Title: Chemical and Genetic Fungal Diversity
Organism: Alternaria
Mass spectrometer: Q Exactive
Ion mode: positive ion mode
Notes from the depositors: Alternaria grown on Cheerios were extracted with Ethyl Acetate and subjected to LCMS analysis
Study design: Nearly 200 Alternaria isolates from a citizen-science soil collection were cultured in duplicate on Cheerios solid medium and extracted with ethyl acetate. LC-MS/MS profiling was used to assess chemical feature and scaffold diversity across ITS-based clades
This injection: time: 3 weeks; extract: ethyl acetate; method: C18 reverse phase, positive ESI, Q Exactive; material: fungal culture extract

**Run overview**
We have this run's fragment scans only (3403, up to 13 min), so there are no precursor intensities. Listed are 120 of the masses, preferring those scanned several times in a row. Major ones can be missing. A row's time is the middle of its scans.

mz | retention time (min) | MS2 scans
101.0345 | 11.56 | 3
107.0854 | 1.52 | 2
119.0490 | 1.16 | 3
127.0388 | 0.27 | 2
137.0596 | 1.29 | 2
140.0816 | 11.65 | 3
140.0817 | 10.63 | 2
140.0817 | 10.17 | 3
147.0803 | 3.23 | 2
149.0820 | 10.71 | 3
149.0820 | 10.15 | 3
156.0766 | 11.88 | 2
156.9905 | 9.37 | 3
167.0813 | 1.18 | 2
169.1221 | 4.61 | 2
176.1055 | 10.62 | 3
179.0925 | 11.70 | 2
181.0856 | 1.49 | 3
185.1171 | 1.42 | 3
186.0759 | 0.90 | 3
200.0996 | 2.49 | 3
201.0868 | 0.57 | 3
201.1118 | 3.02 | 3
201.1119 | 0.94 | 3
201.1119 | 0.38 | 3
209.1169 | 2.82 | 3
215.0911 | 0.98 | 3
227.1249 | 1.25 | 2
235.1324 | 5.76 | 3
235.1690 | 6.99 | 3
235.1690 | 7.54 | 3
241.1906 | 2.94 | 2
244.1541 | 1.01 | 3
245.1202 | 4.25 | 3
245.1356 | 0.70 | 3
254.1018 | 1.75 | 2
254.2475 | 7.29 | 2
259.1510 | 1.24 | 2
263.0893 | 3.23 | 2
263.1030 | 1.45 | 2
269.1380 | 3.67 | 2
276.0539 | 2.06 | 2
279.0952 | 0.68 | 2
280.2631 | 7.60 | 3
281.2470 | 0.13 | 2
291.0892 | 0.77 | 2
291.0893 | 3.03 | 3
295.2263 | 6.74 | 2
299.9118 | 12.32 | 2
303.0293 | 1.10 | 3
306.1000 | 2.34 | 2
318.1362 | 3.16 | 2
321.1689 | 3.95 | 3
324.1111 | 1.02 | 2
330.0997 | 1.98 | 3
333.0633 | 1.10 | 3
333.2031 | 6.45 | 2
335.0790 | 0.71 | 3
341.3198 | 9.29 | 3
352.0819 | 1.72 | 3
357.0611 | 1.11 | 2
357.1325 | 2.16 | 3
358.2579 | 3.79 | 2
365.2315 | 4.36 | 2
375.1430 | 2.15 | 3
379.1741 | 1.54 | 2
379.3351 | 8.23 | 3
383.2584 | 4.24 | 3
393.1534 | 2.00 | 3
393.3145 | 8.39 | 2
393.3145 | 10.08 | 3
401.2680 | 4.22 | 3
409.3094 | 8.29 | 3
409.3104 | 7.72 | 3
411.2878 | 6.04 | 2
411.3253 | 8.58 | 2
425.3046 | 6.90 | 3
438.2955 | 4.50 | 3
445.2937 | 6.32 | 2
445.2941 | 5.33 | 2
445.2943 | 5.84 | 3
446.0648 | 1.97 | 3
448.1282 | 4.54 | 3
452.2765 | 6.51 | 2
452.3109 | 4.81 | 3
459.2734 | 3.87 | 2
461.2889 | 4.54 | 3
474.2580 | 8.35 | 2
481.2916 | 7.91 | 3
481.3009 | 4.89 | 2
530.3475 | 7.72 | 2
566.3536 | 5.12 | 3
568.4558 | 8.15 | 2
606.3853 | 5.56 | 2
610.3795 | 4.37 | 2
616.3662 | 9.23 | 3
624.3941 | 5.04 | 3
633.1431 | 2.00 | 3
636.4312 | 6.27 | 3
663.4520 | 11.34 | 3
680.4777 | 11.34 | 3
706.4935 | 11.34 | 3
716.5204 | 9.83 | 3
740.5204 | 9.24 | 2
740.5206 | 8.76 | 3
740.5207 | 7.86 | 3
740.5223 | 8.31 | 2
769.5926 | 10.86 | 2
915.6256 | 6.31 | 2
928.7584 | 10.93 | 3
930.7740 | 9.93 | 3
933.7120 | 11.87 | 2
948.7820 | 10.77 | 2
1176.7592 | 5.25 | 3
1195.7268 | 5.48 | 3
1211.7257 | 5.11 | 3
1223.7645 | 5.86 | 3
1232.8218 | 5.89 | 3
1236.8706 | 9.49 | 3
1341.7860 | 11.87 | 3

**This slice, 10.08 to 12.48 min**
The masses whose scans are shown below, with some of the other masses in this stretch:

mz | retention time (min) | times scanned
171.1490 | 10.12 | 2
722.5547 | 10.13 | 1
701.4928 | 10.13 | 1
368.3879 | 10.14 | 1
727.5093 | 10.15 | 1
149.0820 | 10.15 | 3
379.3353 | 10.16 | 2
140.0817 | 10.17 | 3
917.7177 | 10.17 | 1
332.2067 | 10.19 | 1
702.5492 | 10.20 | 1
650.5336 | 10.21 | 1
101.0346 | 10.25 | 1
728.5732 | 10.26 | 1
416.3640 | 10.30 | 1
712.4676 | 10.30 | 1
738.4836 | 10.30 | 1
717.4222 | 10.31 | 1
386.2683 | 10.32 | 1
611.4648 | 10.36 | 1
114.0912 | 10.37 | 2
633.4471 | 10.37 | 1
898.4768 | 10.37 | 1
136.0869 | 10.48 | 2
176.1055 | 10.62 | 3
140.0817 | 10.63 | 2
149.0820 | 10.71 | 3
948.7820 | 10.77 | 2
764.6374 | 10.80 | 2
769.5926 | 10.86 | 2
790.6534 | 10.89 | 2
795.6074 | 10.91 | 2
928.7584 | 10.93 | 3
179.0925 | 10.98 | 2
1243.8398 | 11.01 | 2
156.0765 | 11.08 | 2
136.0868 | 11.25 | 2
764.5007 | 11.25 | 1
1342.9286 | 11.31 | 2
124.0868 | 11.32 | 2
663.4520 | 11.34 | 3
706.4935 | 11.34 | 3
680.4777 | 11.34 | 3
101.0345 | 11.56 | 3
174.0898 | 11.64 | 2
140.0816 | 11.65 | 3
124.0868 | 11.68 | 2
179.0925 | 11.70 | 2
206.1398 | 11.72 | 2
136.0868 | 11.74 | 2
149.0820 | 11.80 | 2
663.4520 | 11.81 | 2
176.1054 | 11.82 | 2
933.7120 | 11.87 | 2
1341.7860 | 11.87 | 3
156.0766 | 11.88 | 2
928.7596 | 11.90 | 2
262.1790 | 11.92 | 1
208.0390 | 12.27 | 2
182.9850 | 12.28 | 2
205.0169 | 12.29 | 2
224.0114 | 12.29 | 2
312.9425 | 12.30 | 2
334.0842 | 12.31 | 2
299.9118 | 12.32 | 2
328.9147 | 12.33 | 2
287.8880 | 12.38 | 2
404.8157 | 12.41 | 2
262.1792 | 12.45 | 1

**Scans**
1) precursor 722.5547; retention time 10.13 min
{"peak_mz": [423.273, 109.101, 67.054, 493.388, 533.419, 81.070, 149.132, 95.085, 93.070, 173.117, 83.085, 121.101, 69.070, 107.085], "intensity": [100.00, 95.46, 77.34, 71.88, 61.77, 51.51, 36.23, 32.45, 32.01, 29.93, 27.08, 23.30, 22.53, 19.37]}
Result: Ion formula probably C42H76NO8+.
Peaks:
  m/z 67.054 C5H7+
  m/z 69.070 C5H9+
  m/z 81.070 C6H9+
  m/z 83.085 C6H11+
  m/z 93.070 C7H9+
  m/z 95.085 C7H11+
  m/z 107.085 C8H11+
  m/z 109.101 C8H13+
  m/z 121.101 C9H13+
  m/z 149.132 C11H17+
  m/z 173.117 C9H17O3+
  m/z 423.273 C24H39O6+
  m/z 493.388 C30H53O5+
  m/z 533.419 C33H57O5+

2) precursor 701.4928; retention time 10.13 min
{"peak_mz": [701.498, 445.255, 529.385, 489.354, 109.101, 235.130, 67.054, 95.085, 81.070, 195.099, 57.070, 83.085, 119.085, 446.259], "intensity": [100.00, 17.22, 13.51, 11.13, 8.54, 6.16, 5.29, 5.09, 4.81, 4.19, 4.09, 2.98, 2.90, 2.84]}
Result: Ion formula probably C40H70NaO8+.
Peaks:
  m/z 57.070 C4H9+
  m/z 67.054 C5H7+
  m/z 81.070 C6H9+
  m/z 83.085 C6H11+
  m/z 95.085 C7H11+
  m/z 109.101 C8H13+
  m/z 119.085 C9H11+
  m/z 195.099 C9H16NaO3+
  m/z 235.130 C12H20NaO3+
  m/z 445.255 C24H38NaO6+
  m/z 489.354 C28H50NaO5+
  m/z 529.385 C31H54NaO5+
  m/z 701.498 C40H70NaO8+ (precursor)

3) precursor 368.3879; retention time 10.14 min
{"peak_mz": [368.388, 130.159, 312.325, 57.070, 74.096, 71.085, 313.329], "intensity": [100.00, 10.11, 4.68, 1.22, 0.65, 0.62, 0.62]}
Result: Tentatively N,N-dibutylhexadecanamide, CCCCCCCCCCCCCCCC(=O)N(CCCC)CCCC or a related isomer (C24H49NO, [M+H]+). Class: Fatty Acyls.
Peaks:
  m/z 57.070 C4H9+
  m/z 71.085 C5H11+
  m/z 74.096 C4H12N+
  m/z 130.159 C8H20N+
  m/z 312.325 C20H42NO+ (C4H8 lost)
  m/z 368.388 C24H50NO+ (precursor)

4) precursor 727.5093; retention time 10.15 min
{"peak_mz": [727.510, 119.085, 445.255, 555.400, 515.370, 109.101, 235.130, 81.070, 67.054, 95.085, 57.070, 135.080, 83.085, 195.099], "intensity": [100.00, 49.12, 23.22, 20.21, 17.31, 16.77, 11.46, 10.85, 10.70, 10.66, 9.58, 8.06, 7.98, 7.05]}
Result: Ion formula probably C42H72NaO8+.
Peaks:
  m/z 57.070 C4H9+
  m/z 67.054 C5H7+
  m/z 81.070 C6H9+
  m/z 83.085 C6H11+
  m/z 95.085 C7H11+
  m/z 109.101 C8H13+
  m/z 119.085 C9H11+
  m/z 135.080 C9H11O+
  m/z 195.099 C9H16NaO3+
  m/z 235.130 C12H20NaO3+
  m/z 445.255 C24H38NaO6+
  m/z 515.370 C30H52NaO5+
  m/z 555.400 C33H56NaO5+
  m/z 727.510 C42H72NaO8+ (precursor)

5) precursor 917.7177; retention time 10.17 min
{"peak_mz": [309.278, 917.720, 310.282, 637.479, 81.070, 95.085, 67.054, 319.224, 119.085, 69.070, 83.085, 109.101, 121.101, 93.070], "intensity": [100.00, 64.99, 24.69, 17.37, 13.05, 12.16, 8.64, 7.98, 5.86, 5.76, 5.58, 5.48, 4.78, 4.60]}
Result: Ion formula probably C57H98NaO7+.
Peaks:
  m/z 67.054 C5H7+
  m/z 69.070 C5H9+
  m/z 81.070 C6H9+
  m/z 83.085 C6H11+
  m/z 93.070 C7H9+
  m/z 95.085 C7H11+
  m/z 109.101 C8H13+
  m/z 119.085 C9H11+
  m/z 121.101 C9H13+
  m/z 309.278 C20H37O2+
  m/z 319.224 C18H32NaO3+
  m/z 637.479 C39H66NaO5+
  m/z 917.720 C57H98NaO7+ (precursor)

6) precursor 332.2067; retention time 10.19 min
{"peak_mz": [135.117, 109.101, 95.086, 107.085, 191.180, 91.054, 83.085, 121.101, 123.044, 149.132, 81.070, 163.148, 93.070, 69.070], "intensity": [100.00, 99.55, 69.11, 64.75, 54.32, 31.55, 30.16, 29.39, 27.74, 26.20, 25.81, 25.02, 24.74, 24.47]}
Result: Ion formula probably C16H30NO6+. This scan alone may not settle the call.
Peaks:
  m/z 69.070 C5H9+
  m/z 81.070 C6H9+
  m/z 83.085 C6H11+
  m/z 91.054 C7H7+
  m/z 93.070 C7H9+
  m/z 95.086 C7H11+
  m/z 107.085 C8H11+
  m/z 109.101 C8H13+
  m/z 121.101 C9H13+
  m/z 123.044 C7H7O2+
  m/z 135.117 C10H15+
  m/z 149.132 C11H17+
  m/z 163.148 C12H19+
  m/z 191.180 C14H23+

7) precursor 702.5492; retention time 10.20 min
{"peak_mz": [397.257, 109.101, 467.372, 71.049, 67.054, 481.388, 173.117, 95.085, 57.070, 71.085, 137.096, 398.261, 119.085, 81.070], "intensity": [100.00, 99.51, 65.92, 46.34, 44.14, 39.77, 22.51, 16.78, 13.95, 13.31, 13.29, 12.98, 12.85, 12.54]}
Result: Ion C39H76NO9+, likely [M+NH4]+ of C39H72O9; structure open.
Peaks:
  m/z 57.070 C4H9+
  m/z 67.054 C5H7+
  m/z 71.049 C4H7O+
  m/z 71.085 C5H11+
  m/z 81.070 C6H9+
  m/z 95.085 C7H11+
  m/z 109.101 C8H13+
  m/z 119.085 C9H11+
  m/z 137.096 C9H13O+
  m/z 173.117 C9H17O3+
  m/z 467.372 C28H51O5+
  m/z 481.388 C29H53O5+

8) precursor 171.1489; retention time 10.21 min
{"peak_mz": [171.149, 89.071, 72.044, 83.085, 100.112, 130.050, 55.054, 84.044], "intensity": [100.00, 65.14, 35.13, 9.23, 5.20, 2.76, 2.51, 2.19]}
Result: Ion C9H19N2O+, likely [M+H]+ of C9H18N2O; structure open.
Structure candidates for C9H18N2O [M+H]+, most likely first:
  3-Cyclohexyl-1,1-dimethylurea, CN(C)C(=O)NC1CCCCC1 (28%)
  none of these (72%)
Peaks:
  m/z 72.044 C3H6NO+ (C6H13N lost)
  m/z 83.085 C6H11+ (C3H8N2O lost)
  m/z 89.071 C3H9N2O+ (C6H10 lost)
  m/z 100.112 C6H14N+ (C3H5NO lost)
  m/z 171.149 C9H19N2O+ (precursor)

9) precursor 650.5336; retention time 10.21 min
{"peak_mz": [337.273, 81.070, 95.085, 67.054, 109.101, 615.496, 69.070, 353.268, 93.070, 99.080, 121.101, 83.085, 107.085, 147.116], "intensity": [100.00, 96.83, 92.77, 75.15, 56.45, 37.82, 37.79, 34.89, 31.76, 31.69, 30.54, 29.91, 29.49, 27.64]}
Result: Ion formula probably C39H72NO6+.
Peaks:
  m/z 67.054 C5H7+
  m/z 69.070 C5H9+
  m/z 81.070 C6H9+
  m/z 83.085 C6H11+
  m/z 93.070 C7H9+
  m/z 95.085 C7H11+
  m/z 99.080 C6H11O+
  m/z 107.085 C8H11+
  m/z 109.101 C8H13+
  m/z 121.101 C9H13+
  m/z 147.116 C11H15+
  m/z 337.273 C21H37O3+
  m/z 353.268 C21H37O4+
  m/z 615.496 C39H67O5+ (H2O + NH3 lost)

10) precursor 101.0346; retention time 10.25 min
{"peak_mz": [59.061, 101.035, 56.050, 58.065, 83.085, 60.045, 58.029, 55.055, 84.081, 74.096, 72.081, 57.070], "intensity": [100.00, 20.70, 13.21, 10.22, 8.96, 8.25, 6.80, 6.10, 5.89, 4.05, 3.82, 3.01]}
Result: Ion C3H5N2O2+, likely [M+H]+ of C3H4N2O2; structure open.

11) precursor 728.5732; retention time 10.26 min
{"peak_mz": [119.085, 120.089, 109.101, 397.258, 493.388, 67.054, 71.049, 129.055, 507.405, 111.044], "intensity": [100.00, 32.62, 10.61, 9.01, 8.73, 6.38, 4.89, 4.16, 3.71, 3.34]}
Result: By mass alone: 119.085 C9H11+, 109.101 C8H13+, 67.054 C5H7+.

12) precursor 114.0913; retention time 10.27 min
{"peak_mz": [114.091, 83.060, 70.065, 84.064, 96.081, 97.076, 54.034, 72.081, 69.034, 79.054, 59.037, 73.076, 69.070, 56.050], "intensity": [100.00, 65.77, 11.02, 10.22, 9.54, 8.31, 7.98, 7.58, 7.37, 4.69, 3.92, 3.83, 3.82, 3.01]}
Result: Ion C6H12NO+, likely [M+H]+ of C6H11NO; structure open.

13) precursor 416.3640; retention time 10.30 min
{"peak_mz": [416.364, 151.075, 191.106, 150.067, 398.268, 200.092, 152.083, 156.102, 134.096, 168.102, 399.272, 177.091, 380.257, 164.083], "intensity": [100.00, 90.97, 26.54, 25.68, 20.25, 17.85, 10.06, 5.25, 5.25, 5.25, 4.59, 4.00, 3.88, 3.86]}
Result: By mass alone: 156.102 C8H14NO2+, 151.075 C9H11O2+, 134.096 C9H12N+.

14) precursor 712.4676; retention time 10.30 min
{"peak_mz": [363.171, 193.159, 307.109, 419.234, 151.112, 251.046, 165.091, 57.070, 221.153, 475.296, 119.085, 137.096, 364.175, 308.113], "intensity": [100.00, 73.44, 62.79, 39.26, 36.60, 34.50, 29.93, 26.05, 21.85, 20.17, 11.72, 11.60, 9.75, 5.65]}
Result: By mass alone: 151.112 C10H15O+, 137.096 C9H13O+, 119.085 C9H11+, 57.070 C4H9+. Ranked ion formulas (unconfirmed): C42H67NO6P+, score 0.14.

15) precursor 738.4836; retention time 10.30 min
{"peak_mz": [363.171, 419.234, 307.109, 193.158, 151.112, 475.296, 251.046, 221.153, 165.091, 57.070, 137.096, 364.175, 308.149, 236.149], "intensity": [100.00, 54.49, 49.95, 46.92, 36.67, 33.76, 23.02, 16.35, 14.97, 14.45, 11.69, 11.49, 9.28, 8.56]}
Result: By mass alone: 151.112 C10H15O+, 137.096 C9H13O+, 57.070 C4H9+.

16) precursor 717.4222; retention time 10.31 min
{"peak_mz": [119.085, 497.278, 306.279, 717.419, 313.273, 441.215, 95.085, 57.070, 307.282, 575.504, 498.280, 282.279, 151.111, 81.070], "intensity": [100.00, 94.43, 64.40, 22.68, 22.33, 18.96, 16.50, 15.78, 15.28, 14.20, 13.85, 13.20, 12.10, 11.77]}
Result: By mass alone: 151.111 C10H15O+, 119.085 C9H11+, 95.085 C7H11+, 81.070 C6H9+, 57.070 C4H9+.

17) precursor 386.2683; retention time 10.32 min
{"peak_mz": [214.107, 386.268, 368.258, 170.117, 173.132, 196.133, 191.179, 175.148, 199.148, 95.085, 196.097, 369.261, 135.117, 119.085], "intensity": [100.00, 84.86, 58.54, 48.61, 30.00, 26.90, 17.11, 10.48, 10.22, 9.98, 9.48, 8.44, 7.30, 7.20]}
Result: Ion C24H36NO3+, likely [M+H]+ of C24H35NO3; structure open.
Peaks:
  m/z 95.085 C7H11+
  m/z 119.085 C9H11+
  m/z 135.117 C10H15+
  m/z 170.117 C9H16NO2+
  m/z 173.132 C13H17+
  m/z 175.148 C13H19+
  m/z 191.179 C14H23+
  m/z 196.097 C10H14NO3+
  m/z 196.133 C11H18NO2+
  m/z 199.148 C15H19+
  m/z 368.258 C24H34NO2+ (H2O lost)
  m/z 386.268 C24H36NO3+ (precursor)

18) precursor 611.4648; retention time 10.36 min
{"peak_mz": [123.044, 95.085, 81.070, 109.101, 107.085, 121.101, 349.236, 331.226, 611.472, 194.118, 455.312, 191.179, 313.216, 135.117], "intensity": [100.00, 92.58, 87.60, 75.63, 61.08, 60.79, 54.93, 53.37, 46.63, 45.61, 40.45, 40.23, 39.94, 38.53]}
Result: By mass alone: 135.117 C10H15+, 123.044 C7H7O2+, 121.101 C9H13+, 109.101 C8H13+, 107.085 C8H11+, 95.085 C7H11+, 81.070 C6H9+.

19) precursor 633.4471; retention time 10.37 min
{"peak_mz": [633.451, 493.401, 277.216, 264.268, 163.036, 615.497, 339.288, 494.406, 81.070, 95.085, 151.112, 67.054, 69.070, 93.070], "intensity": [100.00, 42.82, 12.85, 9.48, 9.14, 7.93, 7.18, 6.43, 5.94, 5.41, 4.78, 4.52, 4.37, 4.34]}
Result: Ion C39H62NaO5+, likely [M+Na]+ of C39H62O5; structure open. This scan alone may not settle the call.
Peaks:
  m/z 67.054 C5H7+
  m/z 69.070 C5H9+
  m/z 81.070 C6H9+
  m/z 93.070 C7H9+
  m/z 95.085 C7H11+
  m/z 151.112 C10H15O+
  m/z 163.036 C7H8NaO3+
  m/z 277.216 C18H29O2+
  m/z 339.288 C21H39O3+
  m/z 493.401 C32H54NaO2+
  m/z 633.451 C39H62NaO5+ (precursor)

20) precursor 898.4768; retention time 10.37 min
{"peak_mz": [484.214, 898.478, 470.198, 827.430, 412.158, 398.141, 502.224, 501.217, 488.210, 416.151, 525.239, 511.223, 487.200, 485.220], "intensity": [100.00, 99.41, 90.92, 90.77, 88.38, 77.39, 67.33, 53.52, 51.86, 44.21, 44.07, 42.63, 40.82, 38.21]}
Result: No annotation.

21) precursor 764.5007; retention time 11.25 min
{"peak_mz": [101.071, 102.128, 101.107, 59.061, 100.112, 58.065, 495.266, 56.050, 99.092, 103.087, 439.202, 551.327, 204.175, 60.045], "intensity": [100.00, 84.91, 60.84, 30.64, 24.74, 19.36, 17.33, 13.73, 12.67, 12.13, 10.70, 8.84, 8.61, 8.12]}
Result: By mass alone: 103.087 C4H11N2O+, 102.128 C6H16N+, 101.107 C5H13N2+, 101.071 C4H9N2O+, 100.112 C6H14N+, 99.092 C5H11N2+, 60.045 C2H6NO+, 59.061 C2H7N2+, 58.065 C3H8N+, 56.050 C3H6N+.

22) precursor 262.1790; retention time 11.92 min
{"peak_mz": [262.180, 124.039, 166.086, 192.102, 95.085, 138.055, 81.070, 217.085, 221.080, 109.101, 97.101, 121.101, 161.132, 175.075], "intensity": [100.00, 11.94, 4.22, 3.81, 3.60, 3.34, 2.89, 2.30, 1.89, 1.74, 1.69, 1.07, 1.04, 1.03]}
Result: Ion C16H24NO2+, likely [M+H]+ of C16H23NO2; structure open.
Structure candidates for C16H23NO2 [M+H]+, most likely first:
  deoxy-PF1140, CC1CC(C)C2c3c(ccnc3O)OC(C)C2(C)C1 (4%)
  C=CC1(C)CC(C)CC(C)C1c1c(O)cc[nH]c1=O (4%)
  CCC1CC(CC)C2C3CC(c4c(O)[nH]c(O)c43)C12 (3%)
  none of these (89%)
Peaks:
  m/z 81.070 C6H9+
  m/z 95.085 C7H11+
  m/z 97.101 C7H13+
  m/z 109.101 C8H13+
  m/z 121.101 C9H13+
  m/z 124.039 C6H6NO2+
  m/z 138.055 C7H8NO2+
  m/z 161.132 C12H17+
  m/z 166.086 C9H12NO2+ (C7H12 lost)
  m/z 175.075 C11H11O2+ (C5H13N lost)
  m/z 192.102 C11H14NO2+ (C5H10 lost)
  m/z 262.180 C16H24NO2+ (precursor)

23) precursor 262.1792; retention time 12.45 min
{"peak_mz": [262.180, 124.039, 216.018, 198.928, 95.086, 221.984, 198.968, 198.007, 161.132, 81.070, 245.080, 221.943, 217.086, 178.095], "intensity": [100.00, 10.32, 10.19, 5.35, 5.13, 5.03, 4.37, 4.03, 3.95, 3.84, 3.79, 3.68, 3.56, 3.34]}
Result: Ion C16H24NO2+, likely [M+H]+ of C16H23NO2; structure open. This scan alone may not settle the call.
Structure candidates for C16H23NO2 [M+H]+, most likely first:
  deoxy-PF1140, CC1CC(C)C2c3c(ccnc3O)OC(C)C2(C)C1 (7%)
  C=CC1(C)CC(C)CC(C)C1c1c(O)cc[nH]c1=O (6%)
  CCC1CC(CC)C2C3CC(c4c(O)[nH]c(O)c43)C12 (3%)
  none of these (84%)
Peaks:
  m/z 81.070 C6H9+
  m/z 95.086 C7H11+
  m/z 124.039 C6H6NO2+
  m/z 161.132 C12H17+
  m/z 262.180 C16H24NO2+ (precursor)

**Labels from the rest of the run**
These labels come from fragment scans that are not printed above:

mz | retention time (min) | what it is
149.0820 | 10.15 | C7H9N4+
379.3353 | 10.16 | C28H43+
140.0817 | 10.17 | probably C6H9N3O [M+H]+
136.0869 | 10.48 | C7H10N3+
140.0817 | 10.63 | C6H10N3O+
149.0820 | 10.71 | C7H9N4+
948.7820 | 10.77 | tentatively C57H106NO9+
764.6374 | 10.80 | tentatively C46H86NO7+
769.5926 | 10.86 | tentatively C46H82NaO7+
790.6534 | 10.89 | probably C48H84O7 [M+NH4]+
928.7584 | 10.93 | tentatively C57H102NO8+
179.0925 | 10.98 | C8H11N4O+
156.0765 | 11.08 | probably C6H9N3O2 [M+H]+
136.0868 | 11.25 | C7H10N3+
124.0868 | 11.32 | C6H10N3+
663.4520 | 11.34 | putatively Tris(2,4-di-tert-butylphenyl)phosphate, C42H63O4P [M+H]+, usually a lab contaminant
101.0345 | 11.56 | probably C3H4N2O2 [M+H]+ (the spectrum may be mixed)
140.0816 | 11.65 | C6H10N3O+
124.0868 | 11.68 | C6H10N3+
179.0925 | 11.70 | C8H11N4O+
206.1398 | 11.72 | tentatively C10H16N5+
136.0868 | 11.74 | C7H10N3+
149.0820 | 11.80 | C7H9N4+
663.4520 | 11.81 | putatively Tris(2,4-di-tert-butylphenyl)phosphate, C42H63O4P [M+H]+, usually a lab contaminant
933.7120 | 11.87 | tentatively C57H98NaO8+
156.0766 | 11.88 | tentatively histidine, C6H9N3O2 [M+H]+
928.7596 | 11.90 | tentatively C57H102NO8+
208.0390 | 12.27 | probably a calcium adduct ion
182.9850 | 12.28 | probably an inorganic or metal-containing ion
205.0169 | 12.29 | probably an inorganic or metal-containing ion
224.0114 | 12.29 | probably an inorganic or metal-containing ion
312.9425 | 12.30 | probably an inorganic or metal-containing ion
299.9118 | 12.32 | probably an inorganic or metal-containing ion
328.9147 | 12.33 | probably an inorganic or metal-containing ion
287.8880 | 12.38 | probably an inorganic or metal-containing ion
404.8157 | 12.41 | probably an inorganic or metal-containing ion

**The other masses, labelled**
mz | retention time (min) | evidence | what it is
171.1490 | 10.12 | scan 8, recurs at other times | probably C9H18N2O [M+H]+ (perhaps background, or a peak's tail)
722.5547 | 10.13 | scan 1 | tentatively C42H76NO8+
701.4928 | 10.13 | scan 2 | tentatively C40H70NaO8+
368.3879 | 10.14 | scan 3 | tentatively N,N-dibutylhexadecanamide or an isomer, C24H49NO [M+H]+, usually a lab contaminant
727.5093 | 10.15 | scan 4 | tentatively C42H72NaO8+
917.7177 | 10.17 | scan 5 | tentatively C57H98NaO7+
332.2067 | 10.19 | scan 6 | tentatively C16H30NO6+
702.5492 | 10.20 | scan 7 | probably C39H72O9 [M+NH4]+
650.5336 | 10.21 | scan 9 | tentatively C39H72NO6+
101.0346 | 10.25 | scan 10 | probably C3H4N2O2 [M+H]+
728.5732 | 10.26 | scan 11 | unknown
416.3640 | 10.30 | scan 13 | unknown
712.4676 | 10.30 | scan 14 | unknown
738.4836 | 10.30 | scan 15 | unknown
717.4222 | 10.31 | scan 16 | unknown
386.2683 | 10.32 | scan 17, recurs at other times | probably C24H35NO3 [M+H]+ (perhaps background, or a peak's tail)
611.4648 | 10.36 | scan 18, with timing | probably [M+H]+ of the molecule that gives 633.4471 (C39H62O5)
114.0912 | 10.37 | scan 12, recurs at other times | probably C6H11NO [M+H]+ (perhaps background, or a peak's tail)
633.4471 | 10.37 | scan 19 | probably C39H62O5 [M+Na]+
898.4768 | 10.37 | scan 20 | unknown
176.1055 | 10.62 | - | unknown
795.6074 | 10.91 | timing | probably [M+Na]+ of the molecule that gives 790.6534 (C48H84O7)
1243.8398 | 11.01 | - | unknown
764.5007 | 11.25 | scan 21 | unknown
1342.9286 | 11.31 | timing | probably [2M+NH4]+ of the molecule that gives 663.4520 (putatively Tris(2,4-di-tert-butylphenyl)phosphate), usually a lab contaminant
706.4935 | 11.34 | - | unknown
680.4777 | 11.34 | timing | probably [M+NH4]+ of the molecule that gives 663.4520 (putatively Tris(2,4-di-tert-butylphenyl)phosphate), usually a lab contaminant
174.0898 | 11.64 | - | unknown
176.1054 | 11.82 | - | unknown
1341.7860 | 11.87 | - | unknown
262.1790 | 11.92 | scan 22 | probably C16H23NO2 [M+H]+
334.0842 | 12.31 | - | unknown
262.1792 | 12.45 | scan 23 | probably C16H23NO2 [M+H]+

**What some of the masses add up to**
- At 10.37 min, 2 masses probably come from one molecule, C39H62O5: 633.4471 [M+Na]+ and 611.4648 [M+H]+.
- At 10.89 min, 2 masses probably come from one molecule, C48H84O7: 790.6534 [M+NH4]+ and 795.6074 [M+Na]+.
- At 11.34 min, 3 masses probably come from one molecule, putatively Tris(2,4-di-tert-butylphenyl)phosphate (C42H63O4P), usually a lab contaminant: 663.4520 [M+H]+, 680.4777 [M+NH4]+ and 1342.9286 [2M+NH4]+.